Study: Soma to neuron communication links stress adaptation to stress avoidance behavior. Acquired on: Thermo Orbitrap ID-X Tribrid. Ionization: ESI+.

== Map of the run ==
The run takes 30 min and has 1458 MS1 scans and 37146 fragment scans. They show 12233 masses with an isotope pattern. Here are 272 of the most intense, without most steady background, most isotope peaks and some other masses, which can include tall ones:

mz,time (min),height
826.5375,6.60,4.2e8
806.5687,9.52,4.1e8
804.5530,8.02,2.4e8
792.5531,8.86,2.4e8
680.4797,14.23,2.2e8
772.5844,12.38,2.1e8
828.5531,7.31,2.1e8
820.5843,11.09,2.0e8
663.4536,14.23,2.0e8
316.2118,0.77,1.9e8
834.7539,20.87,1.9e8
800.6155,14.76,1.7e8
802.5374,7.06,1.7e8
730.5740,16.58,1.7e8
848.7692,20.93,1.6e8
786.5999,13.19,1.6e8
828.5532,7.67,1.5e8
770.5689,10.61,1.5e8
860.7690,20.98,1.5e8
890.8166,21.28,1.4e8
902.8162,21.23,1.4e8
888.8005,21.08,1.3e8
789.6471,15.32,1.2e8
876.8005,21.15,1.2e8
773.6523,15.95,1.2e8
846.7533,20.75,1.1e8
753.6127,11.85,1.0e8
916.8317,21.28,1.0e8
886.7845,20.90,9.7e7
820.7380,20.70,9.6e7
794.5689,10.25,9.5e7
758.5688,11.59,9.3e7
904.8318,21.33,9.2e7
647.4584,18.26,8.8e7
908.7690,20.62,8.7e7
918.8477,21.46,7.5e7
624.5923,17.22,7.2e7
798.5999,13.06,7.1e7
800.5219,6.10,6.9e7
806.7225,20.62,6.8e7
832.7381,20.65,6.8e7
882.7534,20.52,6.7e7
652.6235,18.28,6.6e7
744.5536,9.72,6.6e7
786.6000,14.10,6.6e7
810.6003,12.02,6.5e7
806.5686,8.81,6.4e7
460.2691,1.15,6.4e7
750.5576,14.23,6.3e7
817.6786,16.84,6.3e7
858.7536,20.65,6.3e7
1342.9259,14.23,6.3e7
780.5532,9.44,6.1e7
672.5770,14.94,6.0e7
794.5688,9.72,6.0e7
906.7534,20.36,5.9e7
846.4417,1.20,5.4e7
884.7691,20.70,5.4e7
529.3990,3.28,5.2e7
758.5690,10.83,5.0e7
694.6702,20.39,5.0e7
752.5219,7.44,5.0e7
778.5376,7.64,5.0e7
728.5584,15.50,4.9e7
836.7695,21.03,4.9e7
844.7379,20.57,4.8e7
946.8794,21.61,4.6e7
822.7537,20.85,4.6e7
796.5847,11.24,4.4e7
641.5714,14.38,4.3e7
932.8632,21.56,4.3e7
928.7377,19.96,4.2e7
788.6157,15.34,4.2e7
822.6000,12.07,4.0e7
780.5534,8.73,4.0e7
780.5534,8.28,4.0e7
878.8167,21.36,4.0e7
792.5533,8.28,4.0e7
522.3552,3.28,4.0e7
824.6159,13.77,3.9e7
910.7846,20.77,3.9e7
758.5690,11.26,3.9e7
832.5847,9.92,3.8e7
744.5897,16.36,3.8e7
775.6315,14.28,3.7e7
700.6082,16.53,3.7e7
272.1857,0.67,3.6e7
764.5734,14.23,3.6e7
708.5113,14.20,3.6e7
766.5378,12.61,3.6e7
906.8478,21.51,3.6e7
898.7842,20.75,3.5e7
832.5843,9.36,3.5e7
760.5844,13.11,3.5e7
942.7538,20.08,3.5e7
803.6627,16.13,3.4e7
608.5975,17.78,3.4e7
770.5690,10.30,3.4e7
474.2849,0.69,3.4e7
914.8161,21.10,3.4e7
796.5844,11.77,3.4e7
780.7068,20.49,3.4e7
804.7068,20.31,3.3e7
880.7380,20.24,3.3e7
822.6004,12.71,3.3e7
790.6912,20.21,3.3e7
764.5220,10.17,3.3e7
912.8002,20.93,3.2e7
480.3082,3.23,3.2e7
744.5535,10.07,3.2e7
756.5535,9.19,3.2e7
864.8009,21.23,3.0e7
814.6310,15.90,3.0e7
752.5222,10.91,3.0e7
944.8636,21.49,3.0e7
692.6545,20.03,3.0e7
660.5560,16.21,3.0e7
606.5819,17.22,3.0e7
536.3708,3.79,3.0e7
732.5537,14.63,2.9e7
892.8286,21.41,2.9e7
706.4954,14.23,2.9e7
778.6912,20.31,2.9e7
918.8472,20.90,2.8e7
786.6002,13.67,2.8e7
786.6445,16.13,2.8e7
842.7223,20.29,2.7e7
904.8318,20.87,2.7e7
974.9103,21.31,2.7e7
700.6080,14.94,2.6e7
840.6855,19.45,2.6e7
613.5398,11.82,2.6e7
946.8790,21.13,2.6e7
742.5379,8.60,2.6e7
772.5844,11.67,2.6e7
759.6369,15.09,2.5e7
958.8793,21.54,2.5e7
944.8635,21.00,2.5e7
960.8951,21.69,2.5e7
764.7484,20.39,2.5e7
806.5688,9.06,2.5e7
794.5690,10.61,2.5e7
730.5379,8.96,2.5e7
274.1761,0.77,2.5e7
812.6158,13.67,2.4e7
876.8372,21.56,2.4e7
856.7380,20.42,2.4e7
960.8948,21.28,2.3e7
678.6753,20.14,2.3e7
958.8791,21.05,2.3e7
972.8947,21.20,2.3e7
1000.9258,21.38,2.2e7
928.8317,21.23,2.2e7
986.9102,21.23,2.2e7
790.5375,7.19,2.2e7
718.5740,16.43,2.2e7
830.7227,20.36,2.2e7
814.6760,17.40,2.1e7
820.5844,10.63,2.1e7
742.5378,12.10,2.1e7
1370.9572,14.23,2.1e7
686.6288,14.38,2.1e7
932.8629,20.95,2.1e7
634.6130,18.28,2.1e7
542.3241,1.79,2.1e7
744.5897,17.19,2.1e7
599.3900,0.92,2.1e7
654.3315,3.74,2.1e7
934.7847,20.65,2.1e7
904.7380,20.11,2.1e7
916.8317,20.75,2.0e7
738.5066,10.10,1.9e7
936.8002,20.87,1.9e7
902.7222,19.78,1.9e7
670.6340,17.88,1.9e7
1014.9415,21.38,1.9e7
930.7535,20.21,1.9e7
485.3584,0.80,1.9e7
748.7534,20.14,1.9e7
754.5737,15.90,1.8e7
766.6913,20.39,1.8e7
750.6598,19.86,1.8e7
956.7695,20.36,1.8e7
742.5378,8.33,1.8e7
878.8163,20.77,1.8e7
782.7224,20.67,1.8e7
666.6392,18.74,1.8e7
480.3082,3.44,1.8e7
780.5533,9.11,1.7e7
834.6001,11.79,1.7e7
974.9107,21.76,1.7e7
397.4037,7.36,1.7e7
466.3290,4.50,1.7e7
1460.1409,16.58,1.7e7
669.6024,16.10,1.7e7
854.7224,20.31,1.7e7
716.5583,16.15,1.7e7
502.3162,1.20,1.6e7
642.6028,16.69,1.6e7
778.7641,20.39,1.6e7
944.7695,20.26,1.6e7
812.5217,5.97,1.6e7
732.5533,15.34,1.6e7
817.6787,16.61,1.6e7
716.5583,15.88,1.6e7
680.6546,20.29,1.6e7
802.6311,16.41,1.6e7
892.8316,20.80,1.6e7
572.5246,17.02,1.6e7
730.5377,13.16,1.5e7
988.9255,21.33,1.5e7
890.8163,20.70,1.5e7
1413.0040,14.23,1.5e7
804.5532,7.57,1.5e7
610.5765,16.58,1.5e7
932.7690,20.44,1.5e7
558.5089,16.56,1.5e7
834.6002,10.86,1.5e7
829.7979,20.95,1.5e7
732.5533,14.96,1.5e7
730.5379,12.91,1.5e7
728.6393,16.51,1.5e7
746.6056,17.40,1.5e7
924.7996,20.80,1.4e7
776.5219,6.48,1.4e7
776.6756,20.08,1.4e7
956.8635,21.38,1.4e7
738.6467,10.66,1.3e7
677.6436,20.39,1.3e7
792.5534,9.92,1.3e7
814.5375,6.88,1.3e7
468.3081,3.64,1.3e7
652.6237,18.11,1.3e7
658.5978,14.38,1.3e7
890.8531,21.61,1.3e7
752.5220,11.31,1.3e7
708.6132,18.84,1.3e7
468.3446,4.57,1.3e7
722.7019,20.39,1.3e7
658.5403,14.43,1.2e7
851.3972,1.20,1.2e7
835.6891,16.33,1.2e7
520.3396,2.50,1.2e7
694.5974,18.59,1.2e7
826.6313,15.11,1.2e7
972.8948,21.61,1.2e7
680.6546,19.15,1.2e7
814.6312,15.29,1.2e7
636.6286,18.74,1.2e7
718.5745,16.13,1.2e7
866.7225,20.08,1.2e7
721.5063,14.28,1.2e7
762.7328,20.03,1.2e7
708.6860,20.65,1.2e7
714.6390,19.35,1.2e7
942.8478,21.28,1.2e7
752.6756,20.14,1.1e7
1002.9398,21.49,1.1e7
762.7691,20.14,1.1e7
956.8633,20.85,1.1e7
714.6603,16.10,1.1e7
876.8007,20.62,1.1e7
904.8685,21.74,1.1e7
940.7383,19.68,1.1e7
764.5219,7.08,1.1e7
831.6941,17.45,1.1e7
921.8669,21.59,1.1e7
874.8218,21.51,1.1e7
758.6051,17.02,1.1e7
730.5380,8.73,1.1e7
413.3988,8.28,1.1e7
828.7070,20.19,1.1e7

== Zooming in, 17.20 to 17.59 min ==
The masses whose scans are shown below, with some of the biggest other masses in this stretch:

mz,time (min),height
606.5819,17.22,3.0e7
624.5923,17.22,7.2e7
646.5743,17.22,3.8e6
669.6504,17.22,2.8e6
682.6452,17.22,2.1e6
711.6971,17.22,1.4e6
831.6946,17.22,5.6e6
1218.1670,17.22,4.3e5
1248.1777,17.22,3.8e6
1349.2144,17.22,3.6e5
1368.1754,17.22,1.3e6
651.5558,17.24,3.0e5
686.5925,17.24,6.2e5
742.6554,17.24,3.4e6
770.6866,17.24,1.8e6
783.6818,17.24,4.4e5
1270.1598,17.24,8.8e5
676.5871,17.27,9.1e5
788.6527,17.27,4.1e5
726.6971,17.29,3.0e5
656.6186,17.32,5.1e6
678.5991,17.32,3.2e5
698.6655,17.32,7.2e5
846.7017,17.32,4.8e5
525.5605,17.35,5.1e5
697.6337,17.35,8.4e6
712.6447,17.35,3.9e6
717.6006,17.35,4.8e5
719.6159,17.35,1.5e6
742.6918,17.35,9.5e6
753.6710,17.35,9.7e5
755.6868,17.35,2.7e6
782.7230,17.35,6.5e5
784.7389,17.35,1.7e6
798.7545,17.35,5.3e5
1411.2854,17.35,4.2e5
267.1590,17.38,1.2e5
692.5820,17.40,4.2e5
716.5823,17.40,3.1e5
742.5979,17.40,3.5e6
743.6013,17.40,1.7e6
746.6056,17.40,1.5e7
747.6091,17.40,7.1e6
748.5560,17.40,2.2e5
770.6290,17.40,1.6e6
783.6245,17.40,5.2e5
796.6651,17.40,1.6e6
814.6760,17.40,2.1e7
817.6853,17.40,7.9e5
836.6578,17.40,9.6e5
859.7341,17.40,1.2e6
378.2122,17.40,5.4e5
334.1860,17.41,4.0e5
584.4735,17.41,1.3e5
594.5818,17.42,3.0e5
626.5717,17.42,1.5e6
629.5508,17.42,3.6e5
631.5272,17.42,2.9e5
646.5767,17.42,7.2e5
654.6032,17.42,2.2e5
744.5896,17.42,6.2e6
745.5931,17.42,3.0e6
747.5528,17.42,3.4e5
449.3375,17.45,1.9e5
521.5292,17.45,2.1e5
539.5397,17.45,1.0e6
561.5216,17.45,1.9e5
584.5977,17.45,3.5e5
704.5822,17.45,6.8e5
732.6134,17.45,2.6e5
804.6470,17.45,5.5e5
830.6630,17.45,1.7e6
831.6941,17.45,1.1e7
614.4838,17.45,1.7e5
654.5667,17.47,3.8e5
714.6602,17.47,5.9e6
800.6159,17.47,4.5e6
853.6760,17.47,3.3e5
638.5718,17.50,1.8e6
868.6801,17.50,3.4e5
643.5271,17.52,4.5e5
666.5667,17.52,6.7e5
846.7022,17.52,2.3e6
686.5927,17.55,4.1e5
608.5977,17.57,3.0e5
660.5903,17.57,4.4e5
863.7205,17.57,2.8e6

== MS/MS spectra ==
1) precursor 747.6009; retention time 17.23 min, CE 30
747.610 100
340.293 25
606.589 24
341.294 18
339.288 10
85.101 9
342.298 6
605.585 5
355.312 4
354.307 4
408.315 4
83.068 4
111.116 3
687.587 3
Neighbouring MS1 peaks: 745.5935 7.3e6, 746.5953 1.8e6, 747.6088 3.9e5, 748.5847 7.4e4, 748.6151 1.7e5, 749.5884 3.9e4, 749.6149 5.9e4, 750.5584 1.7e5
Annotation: Fragments with one fitting formula: 111.116 C8H15+, 85.101 C6H13+.

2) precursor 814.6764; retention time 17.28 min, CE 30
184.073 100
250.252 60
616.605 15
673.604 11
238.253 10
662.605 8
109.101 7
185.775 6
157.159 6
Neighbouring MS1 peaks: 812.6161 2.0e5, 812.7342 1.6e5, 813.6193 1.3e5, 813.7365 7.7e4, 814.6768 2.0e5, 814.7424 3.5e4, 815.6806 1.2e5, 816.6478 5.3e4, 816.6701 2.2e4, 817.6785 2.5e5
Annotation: Fragments with one fitting formula: 157.159 C10H21O+, 109.101 C8H13+.

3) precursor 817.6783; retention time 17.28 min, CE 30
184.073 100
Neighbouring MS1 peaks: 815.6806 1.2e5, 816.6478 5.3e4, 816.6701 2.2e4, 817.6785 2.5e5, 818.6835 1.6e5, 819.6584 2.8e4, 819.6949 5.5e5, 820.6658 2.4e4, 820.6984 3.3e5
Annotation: Tentatively the lipid PC O-38:2 (C46H90NO7P, [M+NH4]+).
Assigned peaks:
  m/z 184.073 C5H15NO4P+

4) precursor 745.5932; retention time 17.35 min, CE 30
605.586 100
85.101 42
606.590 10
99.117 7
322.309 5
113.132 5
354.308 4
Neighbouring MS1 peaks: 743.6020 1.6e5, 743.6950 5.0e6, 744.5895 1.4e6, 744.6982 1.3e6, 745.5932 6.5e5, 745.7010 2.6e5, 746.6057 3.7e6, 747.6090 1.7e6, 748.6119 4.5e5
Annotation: Ion formula probably C42H83NO7P+. Likely class: Glycerophospholipids. The selected precursor is its M+1 isotope peak.

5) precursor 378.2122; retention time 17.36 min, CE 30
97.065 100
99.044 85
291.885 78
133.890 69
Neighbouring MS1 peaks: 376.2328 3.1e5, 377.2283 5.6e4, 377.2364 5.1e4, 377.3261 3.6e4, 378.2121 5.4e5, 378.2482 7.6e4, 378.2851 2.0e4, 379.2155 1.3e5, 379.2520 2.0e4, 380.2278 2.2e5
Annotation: Ion formula probably C17H32NO8+. This scan alone may not settle the call.
Assigned peaks:
  m/z 97.065 C6H9O+
  m/z 99.044 C5H7O2+

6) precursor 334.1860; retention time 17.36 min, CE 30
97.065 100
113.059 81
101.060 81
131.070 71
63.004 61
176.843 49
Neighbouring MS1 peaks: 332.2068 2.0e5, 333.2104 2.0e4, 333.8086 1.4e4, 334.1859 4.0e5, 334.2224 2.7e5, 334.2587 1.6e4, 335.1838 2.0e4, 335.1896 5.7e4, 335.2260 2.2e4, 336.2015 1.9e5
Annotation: Ion formula probably C15H28NO7+. This scan alone may not settle the call.
Assigned peaks:
  m/z 97.065 C6H9O+
  m/z 101.060 C5H9O2+
  m/z 113.059 C6H9O2+
  m/z 131.070 C6H11O3+

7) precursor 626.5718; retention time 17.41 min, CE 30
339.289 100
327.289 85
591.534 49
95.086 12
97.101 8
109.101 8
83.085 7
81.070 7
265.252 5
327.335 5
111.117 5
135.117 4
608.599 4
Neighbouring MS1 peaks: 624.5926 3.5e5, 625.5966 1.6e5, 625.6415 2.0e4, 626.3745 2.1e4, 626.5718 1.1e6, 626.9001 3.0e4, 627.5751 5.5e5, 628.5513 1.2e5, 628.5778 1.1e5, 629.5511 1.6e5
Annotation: diacylglycerol; DG 17:0_18:1; C38H72O5; [M+NH4]+. Chain lengths come from the fragments; sn-positions and double-bond positions are open.
Assigned peaks:
  m/z 81.070 C6H9+
  m/z 83.085 C6H11+
  m/z 95.086 C7H11+
  m/z 97.101 C7H13+
  m/z 109.101 C8H13+
  m/z 111.117 C8H15+
  m/z 135.117 C10H15+
  m/z 265.252 C18H33O+
  m/z 327.289 C20H39O3+
  m/z 339.289 C21H39O3+
  m/z 591.534 C38H71O4+ loss of H2O + NH3

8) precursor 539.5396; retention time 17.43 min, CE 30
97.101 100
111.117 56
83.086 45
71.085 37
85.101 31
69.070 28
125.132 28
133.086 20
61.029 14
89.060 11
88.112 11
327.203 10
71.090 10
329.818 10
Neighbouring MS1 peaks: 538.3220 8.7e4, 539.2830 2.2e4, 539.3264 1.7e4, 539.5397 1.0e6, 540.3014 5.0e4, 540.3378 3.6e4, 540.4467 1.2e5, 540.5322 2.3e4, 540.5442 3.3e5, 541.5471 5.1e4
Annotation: Ion C35H71O3+, likely [M+H]+ of C35H70O3; structure open.
Structure candidates for C35H70O3 [M+H]+, most likely first:
  0.15 CC(=O)OCCCCCCCCCCCCCCCCCCCCCCCCCCCCCCCCCO (in silico)
  0.85 not listed
Assigned peaks:
  m/z 61.029 C2H5O2+
  m/z 69.070 C5H9+
  m/z 71.085 C5H11+
  m/z 83.086 C6H11+
  m/z 85.101 C6H13+
  m/z 97.101 C7H13+
  m/z 111.117 C8H15+
  m/z 125.132 C9H17+

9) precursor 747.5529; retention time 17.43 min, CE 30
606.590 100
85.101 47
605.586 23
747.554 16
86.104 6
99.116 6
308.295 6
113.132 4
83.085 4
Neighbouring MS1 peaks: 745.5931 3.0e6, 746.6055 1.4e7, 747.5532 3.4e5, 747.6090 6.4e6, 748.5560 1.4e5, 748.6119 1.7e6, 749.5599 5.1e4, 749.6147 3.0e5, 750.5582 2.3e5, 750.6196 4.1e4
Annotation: Ion formula probably C46H76NaO6+. Another ion of the same compound would help confirm this. Some main peaks are unassigned, so the spectrum may be mixed. The spectrum may be mixed.

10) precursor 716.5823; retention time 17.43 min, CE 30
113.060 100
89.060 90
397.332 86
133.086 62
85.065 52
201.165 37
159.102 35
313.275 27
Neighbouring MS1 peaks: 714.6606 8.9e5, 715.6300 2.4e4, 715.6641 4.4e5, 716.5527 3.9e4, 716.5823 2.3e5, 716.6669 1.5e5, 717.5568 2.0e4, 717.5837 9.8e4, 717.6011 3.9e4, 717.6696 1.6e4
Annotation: Ion formula probably C44H78NO6+. This scan alone may not settle the call.
Assigned peaks:
  m/z 85.065 C5H9O+
  m/z 113.060 C6H9O2+
  m/z 159.102 C8H15O3+
  m/z 313.275 C22H35N+•

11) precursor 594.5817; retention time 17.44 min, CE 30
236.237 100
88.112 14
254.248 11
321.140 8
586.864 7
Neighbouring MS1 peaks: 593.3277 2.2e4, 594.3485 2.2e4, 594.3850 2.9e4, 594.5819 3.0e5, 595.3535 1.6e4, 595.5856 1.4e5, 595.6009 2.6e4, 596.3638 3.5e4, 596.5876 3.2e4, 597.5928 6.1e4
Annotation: The ion is C38H76NO3+. Likely class: Sphingolipids.
Assigned peaks:
  m/z 88.112 C5H14N+
  m/z 236.237 C16H30N+
  m/z 254.248 C16H32NO+

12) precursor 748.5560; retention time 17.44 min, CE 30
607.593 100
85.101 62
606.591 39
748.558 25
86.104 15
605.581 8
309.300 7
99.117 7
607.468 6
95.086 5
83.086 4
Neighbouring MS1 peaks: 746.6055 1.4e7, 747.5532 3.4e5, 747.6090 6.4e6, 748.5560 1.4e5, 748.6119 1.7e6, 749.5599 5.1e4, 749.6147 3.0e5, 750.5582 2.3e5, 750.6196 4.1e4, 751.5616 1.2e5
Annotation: Fragments with one fitting formula: 99.117 C7H15+, 85.101 C6H13+. The spectrum may be mixed.

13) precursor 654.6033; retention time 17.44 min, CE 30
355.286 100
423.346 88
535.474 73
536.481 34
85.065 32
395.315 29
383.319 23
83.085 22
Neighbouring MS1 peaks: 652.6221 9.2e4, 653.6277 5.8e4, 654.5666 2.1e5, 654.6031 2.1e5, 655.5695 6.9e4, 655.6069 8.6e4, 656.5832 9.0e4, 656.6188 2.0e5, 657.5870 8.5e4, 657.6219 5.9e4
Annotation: Fragments with one fitting formula: 85.065 C5H9O+, 83.085 C6H11+. The spectrum may be mixed.

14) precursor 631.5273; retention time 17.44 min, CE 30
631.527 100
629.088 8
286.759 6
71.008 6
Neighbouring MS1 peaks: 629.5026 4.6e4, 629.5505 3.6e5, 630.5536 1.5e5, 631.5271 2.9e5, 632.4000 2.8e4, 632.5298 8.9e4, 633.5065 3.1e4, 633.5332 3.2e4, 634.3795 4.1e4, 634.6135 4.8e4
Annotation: Appears at about the same time as scan 7, and together they fit one molecule, C38H72O5, as [M+NH4]+ there and [M+Na]+ here. That would make the ion C38H72NaO5+.

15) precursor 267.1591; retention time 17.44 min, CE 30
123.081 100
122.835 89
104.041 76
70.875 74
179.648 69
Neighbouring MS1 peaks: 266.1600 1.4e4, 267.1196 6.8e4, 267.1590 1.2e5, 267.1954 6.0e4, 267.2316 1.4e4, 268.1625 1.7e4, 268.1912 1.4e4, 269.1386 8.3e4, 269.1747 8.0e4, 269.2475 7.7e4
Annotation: Ion formula probably C15H23O4+. Some main peaks are unassigned, so the spectrum may be mixed. The spectrum may be mixed.

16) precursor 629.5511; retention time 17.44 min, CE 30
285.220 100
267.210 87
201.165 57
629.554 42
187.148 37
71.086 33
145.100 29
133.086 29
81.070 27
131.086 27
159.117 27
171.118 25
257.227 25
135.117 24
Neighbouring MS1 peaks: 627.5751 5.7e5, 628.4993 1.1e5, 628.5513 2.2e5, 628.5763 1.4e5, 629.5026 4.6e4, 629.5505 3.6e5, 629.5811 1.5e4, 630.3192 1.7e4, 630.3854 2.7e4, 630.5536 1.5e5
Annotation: Fragments with one fitting formula: 159.117 C12H15+, 135.117 C10H15+, 133.086 C6H13O3+, 81.070 C6H9+, 71.086 C5H11+.

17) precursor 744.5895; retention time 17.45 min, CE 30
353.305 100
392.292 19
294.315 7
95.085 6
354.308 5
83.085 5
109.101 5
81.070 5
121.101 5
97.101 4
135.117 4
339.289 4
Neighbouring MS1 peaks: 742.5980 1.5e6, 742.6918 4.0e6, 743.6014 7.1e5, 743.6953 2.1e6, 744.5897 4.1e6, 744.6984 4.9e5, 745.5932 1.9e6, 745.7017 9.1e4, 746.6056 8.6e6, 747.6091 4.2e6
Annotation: The ion is C42H83NO7P+. Likely class: Glycerophospholipids.
Assigned peaks:
  m/z 81.070 C6H9+
  m/z 83.085 C6H11+
  m/z 95.085 C7H11+
  m/z 97.101 C7H13+
  m/z 109.101 C8H13+
  m/z 121.101 C9H13+
  m/z 135.117 C10H15+
  m/z 294.315 C20H40N+
  m/z 339.289 C21H39O3+
  m/z 353.305 C22H41O3+
  m/z 392.292 C20H43NO4P+

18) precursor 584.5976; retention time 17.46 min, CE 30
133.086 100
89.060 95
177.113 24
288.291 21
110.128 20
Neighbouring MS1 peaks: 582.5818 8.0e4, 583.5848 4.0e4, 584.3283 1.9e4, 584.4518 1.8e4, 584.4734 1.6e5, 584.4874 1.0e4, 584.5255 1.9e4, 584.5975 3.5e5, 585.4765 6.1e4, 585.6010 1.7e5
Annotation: Ion formula probably C37H78NO3+. This scan alone may not settle the call.

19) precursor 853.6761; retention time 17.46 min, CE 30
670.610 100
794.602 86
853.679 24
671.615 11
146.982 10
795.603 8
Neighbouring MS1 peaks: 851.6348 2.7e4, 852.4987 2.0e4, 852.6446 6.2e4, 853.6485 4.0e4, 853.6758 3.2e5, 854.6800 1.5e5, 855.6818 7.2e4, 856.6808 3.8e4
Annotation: Lipid SM 42:1;O3 (C47H95N2O7P, [M+Na]+); chains and positions are not fixed.
Assigned peaks:
  m/z 146.982 C2H5NaO4P+
  m/z 794.602 C44H86NNaO7P+ loss of C3H9N
  m/z 853.679 precursor

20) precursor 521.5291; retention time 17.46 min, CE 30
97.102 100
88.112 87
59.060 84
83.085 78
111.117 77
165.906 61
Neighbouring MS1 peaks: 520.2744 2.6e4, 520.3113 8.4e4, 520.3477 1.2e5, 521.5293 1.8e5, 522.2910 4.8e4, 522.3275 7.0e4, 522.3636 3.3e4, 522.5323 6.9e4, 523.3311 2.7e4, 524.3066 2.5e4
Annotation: Ion formula probably C35H69O2+. Another ion of the same compound would help confirm this.
Assigned peaks:
  m/z 83.085 C6H11+
  m/z 97.102 C7H13+
  m/z 111.117 C8H15+

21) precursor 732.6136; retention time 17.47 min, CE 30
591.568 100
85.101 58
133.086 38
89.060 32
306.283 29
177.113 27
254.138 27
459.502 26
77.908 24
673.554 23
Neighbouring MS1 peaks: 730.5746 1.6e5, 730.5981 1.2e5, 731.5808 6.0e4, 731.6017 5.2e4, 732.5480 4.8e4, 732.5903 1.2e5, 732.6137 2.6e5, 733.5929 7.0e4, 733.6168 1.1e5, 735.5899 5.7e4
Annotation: Fragments with one fitting formula: 89.060 C4H9O2+, 85.101 C6H13+.

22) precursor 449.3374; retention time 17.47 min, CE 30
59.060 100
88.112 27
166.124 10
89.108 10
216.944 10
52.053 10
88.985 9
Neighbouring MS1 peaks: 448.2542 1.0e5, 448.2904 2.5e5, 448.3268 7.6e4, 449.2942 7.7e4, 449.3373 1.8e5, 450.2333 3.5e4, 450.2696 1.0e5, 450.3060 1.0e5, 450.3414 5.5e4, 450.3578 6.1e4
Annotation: Fragments with one fitting formula: 88.112 C5H14N+, 59.060 C2H7N2+. Tentative formulas, best first: C26H45N2O4+ 0.26.

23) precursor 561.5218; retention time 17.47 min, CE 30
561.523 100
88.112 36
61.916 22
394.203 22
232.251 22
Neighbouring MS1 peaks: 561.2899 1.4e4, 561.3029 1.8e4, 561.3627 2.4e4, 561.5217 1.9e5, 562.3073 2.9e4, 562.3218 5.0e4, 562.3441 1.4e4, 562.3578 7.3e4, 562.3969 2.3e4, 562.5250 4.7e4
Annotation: Appears at about the same time as scan 8, and together they fit one molecule, C35H70O3, as [M+H]+ there and [M+Na]+ here. That would make the ion C35H70NaO3+.

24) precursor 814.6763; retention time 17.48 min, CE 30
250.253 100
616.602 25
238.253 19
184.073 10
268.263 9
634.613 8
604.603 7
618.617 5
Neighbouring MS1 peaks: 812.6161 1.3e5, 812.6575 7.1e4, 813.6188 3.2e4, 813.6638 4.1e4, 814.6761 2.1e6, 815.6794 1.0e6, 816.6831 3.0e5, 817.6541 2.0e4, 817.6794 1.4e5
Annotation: Lipid HexCer 41:1;O3 (C47H91NO9, [M+H]+); chains and positions are not fixed.
Assigned peaks:
  m/z 238.253 C16H32N+
  m/z 250.253 C17H32N+
  m/z 268.263 C17H34NO+
  m/z 604.603 C40H78NO2+
  m/z 616.602 C41H78NO2+ loss of C6H14O7
  m/z 618.617 C41H80NO2+ loss of C6H12O7
  m/z 634.613 C41H80NO3+ loss of C6H12O6

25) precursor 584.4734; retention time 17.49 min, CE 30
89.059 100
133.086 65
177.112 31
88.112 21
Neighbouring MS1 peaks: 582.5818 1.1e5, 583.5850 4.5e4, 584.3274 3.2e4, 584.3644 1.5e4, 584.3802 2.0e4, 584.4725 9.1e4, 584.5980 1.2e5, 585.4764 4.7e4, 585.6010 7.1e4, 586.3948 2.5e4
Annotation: The ion is C30H66NO9+. Likely class: Organooxygen compounds.
Assigned peaks:
  m/z 89.059 C4H9O2+
  m/z 133.086 C6H13O3+
  m/z 177.112 C8H17O4+

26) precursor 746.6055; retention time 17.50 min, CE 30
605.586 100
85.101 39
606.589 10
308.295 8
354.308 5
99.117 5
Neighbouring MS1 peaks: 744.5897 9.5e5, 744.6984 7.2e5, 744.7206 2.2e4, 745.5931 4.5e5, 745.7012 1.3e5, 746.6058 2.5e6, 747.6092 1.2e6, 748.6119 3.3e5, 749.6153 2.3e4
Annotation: The ion is C42H85NO7P+. Likely class: Glycerophospholipids.
Assigned peaks:
  m/z 85.101 C6H13+
  m/z 99.117 C7H15+
  m/z 308.295 C20H38NO+
  m/z 605.586 C40H77O3+ loss of C2H8NO4P

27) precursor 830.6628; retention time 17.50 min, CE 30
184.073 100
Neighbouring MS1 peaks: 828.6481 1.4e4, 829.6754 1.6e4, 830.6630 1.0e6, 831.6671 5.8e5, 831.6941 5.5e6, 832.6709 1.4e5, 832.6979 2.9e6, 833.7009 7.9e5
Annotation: The ion is C47H93NO8P+. Likely class: Glycerophospholipids.
Assigned peaks:
  m/z 184.073 C5H15NO4P+

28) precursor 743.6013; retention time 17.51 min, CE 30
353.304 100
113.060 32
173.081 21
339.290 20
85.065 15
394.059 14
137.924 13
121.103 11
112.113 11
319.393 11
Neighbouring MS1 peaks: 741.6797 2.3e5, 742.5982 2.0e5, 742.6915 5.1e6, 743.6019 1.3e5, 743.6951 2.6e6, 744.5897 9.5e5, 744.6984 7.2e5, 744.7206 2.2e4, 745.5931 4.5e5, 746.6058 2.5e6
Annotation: Ion formula probably C46H80NO6+. The spectrum may be mixed.

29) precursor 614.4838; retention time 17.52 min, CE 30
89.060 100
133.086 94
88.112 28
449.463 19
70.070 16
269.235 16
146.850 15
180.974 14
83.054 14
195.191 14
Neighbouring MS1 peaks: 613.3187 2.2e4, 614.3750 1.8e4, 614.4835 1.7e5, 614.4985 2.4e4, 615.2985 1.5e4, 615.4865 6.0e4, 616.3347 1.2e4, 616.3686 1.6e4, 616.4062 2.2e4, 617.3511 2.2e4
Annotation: Ion formula probably C31H68NO10+.
Assigned peaks:
  m/z 89.060 C4H9O2+
  m/z 133.086 C6H13O3+

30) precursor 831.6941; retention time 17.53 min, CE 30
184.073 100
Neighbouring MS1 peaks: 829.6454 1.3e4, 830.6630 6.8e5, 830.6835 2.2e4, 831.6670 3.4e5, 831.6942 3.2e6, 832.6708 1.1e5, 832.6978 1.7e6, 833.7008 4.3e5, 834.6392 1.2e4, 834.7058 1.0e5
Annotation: Appears at about the same time as scan 19, and the two masses fit one molecule, C47H95N2O7P, as [M+Na]+ there and [M+H]+ here. That would make the ion C47H96N2O7P+.
Assigned peaks:
  m/z 184.073 C5H15NO4P+

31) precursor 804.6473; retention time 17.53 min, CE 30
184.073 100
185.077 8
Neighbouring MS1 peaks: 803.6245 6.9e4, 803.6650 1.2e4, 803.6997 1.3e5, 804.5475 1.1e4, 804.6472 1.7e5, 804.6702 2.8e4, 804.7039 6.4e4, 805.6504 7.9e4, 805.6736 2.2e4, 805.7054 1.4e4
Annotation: PC 37:0, C45H90NO8P, [M+H]+; phosphatidylcholine by its class-specific fragments. Only the total of carbons and double bonds is known.
Assigned peaks:
  m/z 184.073 C5H15NO4P+

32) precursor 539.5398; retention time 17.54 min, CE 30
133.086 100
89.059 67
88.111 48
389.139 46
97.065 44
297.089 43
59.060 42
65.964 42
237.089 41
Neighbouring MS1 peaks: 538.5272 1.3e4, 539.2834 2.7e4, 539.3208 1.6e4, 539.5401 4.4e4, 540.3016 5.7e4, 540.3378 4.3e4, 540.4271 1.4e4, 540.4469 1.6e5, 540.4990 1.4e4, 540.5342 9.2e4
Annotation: Ion formula probably C35H71O3+. This scan alone may not settle the call. The spectrum may be mixed.

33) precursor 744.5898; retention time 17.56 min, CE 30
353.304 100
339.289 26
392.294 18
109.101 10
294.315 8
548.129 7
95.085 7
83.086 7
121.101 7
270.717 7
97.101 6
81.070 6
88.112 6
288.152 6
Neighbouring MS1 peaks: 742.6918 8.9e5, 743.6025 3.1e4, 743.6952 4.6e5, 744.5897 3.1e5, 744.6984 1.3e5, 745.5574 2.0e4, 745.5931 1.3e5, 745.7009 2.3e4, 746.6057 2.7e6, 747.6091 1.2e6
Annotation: The ion is C42H83NO7P+. Likely class: Glycerophospholipids.
Assigned peaks:
  m/z 81.070 C6H9+
  m/z 83.086 C6H11+
  m/z 88.112 C5H14N+
  m/z 95.085 C7H11+
  m/z 97.101 C7H13+
  m/z 109.101 C8H13+
  m/z 121.101 C9H13+
  m/z 294.315 C20H40N+
  m/z 339.289 C21H39O3+
  m/z 353.304 C22H41O3+
  m/z 392.294 C27H38NO+

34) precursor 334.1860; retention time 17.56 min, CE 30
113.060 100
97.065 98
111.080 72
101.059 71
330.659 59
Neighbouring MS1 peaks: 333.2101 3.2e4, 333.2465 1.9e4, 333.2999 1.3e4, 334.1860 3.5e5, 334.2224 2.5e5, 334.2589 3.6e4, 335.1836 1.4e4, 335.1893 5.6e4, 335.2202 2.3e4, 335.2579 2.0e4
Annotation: Ion formula probably C15H28NO7+. This scan alone may not settle the call.
Assigned peaks:
  m/z 97.065 C6H9O+
  m/z 101.059 C5H9O2+
  m/z 111.080 C7H11O+
  m/z 113.060 C6H9O2+

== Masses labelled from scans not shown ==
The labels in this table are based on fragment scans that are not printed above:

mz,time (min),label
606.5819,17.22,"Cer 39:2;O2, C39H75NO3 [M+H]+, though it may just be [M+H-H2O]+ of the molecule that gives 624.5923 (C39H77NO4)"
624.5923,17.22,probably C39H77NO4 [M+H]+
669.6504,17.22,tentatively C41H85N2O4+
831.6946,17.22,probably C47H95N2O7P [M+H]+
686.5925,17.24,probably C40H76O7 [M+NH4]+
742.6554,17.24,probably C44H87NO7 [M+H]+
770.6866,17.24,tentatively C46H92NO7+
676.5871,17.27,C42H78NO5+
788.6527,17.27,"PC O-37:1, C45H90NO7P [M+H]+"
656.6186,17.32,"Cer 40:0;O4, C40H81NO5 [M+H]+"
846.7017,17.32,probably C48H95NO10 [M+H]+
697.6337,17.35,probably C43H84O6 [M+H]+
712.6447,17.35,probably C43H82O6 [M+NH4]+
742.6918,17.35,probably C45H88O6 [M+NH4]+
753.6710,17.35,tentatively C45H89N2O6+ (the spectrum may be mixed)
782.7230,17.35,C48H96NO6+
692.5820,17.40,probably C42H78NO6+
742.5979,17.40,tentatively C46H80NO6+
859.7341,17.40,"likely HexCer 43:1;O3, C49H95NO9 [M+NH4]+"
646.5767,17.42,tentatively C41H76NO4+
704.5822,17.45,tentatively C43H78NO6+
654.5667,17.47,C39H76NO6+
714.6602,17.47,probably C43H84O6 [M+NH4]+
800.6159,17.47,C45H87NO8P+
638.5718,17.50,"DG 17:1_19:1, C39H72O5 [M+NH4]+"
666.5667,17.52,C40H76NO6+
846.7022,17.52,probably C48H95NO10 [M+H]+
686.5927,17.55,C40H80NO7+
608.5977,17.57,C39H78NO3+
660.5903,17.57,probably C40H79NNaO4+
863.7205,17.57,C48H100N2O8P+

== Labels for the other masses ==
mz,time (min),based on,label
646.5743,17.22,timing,probably [M+Na]+ of the molecule that gives 624.5923 (C39H77NO4)
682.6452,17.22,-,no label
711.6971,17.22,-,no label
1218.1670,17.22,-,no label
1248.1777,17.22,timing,probably [2M+H]+ of the molecule that gives 624.5923 (C39H77NO4)
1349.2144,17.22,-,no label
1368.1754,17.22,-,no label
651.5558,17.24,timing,probably [M+H-H2O]+ of the molecule that gives 686.5925 (C40H76O7)
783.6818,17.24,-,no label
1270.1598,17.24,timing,probably [2M+Na]+ of the molecule that gives 624.5923 (C39H77NO4)
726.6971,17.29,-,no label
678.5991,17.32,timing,probably [M+Na]+ of the molecule that gives 656.6186 (Cer 40:0;O4)
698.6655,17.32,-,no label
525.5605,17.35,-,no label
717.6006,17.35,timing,probably [M+Na]+ of the molecule that gives 712.6447 (C43H82O6)
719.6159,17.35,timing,probably [M+Na]+ of the molecule that gives 697.6337 (C43H84O6)
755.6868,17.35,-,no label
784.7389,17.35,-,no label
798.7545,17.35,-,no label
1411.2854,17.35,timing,probably [2M+NH4]+ of the molecule that gives 697.6337 (C43H84O6)
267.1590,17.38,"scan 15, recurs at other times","tentatively C15H23O4+ (the spectrum may be mixed) (perhaps background, or a peak's tail)"
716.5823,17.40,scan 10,tentatively C44H78NO6+
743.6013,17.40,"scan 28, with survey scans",probably an isotope peak of 742.5979
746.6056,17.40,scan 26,C42H85NO7P+
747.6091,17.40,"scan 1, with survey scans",probably an isotope peak of 746.6056
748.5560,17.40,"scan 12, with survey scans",probably an isotope peak of 747.5528
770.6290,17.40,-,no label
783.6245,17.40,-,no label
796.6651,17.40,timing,probably [M+H-H2O]+ of the molecule that gives 814.6760 (HexCer 41:1;O3)
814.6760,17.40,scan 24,"HexCer 41:1;O3, C47H91NO9 [M+H]+"
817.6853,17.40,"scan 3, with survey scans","probably an isotope peak of 814.6760, and not the ion that its scan alone suggests"
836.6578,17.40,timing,probably [M+Na]+ of the molecule that gives 814.6760 (HexCer 41:1;O3)
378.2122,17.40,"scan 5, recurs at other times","tentatively C17H32NO8+ (perhaps background, or a peak's tail)"
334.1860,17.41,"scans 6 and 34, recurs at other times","tentatively C15H28NO7+ (perhaps background, or a peak's tail)"
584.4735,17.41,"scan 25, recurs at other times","C30H66NO9+ (perhaps background, or a peak's tail)"
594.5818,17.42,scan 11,C38H76NO3+
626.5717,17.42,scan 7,"DG 17:0_18:1, C38H72O5 [M+NH4]+"
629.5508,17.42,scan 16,no label
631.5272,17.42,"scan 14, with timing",probably [M+Na]+ of the molecule that gives 626.5717 (DG 17:0_18:1)
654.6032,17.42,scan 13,no label
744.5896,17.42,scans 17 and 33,C42H83NO7P+
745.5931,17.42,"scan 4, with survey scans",probably an isotope peak of 744.5896
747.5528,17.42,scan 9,tentatively C46H76NaO6+ (the spectrum may be mixed)
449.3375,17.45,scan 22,no label
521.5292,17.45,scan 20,tentatively C35H69O2+
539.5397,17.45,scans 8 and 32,probably C35H70O3 [M+H]+
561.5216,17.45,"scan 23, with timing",probably [M+Na]+ of the molecule that gives 539.5397 (C35H70O3)
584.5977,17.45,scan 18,tentatively C37H78NO3+
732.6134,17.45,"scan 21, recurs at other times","no label (perhaps background, or a peak's tail)"
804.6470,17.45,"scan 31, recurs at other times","PC 37:0, C45H90NO8P [M+H]+ (perhaps background, or a peak's tail)"
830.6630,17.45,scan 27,C47H93NO8P+
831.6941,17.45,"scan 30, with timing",probably [M+H]+ of the molecule that gives 853.6760 (SM 42:1;O3)
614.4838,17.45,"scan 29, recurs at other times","tentatively C31H68NO10+ (perhaps background, or a peak's tail)"
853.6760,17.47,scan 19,"SM 42:1;O3, C47H95N2O7P [M+Na]+"
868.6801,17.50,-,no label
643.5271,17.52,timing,probably [M+Na]+ of the molecule that gives 638.5718 (DG 17:1_19:1)

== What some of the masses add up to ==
- At 17.22 min, 4 masses probably come from one molecule, C39H77NO4: 624.5923 [M+H]+, 646.5743 [M+Na]+, 1248.1777 [2M+H]+ and 1270.1598 [2M+Na]+.
- At 17.24 min, 2 masses probably come from one molecule, C40H76O7: 686.5925 [M+NH4]+ and 651.5558 [M+H-H2O]+.
- At 17.32 min, 2 masses probably come from one molecule, Cer 40:0;O4 (C40H81NO5): 656.6186 [M+H]+ and 678.5991 [M+Na]+.
- At 17.35 min, 3 masses probably come from one molecule, C43H84O6: 697.6337 [M+H]+, 719.6159 [M+Na]+ and 1411.2854 [2M+NH4]+.
- At 17.35 min, 2 masses probably come from one molecule, C43H82O6: 712.6447 [M+NH4]+ and 717.6006 [M+Na]+.
- At 17.40 min, 3 masses probably come from one molecule, HexCer 41:1;O3 (C47H91NO9): 814.6760 [M+H]+, 836.6578 [M+Na]+ and 796.6651 [M+H-H2O]+.
- At 17.42 min, 2 masses probably come from one molecule, DG 17:0_18:1 (C38H72O5): 626.5717 [M+NH4]+ and 631.5272 [M+Na]+.
- At 17.45 min, 2 masses probably come from one molecule, C35H70O3: 539.5397 [M+H]+ and 561.5216 [M+Na]+.
- At 17.47 min, 2 masses probably come from one molecule, SM 42:1;O3 (C47H95N2O7P): 853.6760 [M+Na]+ and 831.6941 [M+H]+.
- At 17.50 min, 2 masses probably come from one molecule, DG 17:1_19:1 (C39H72O5): 638.5718 [M+NH4]+ and 643.5271 [M+Na]+.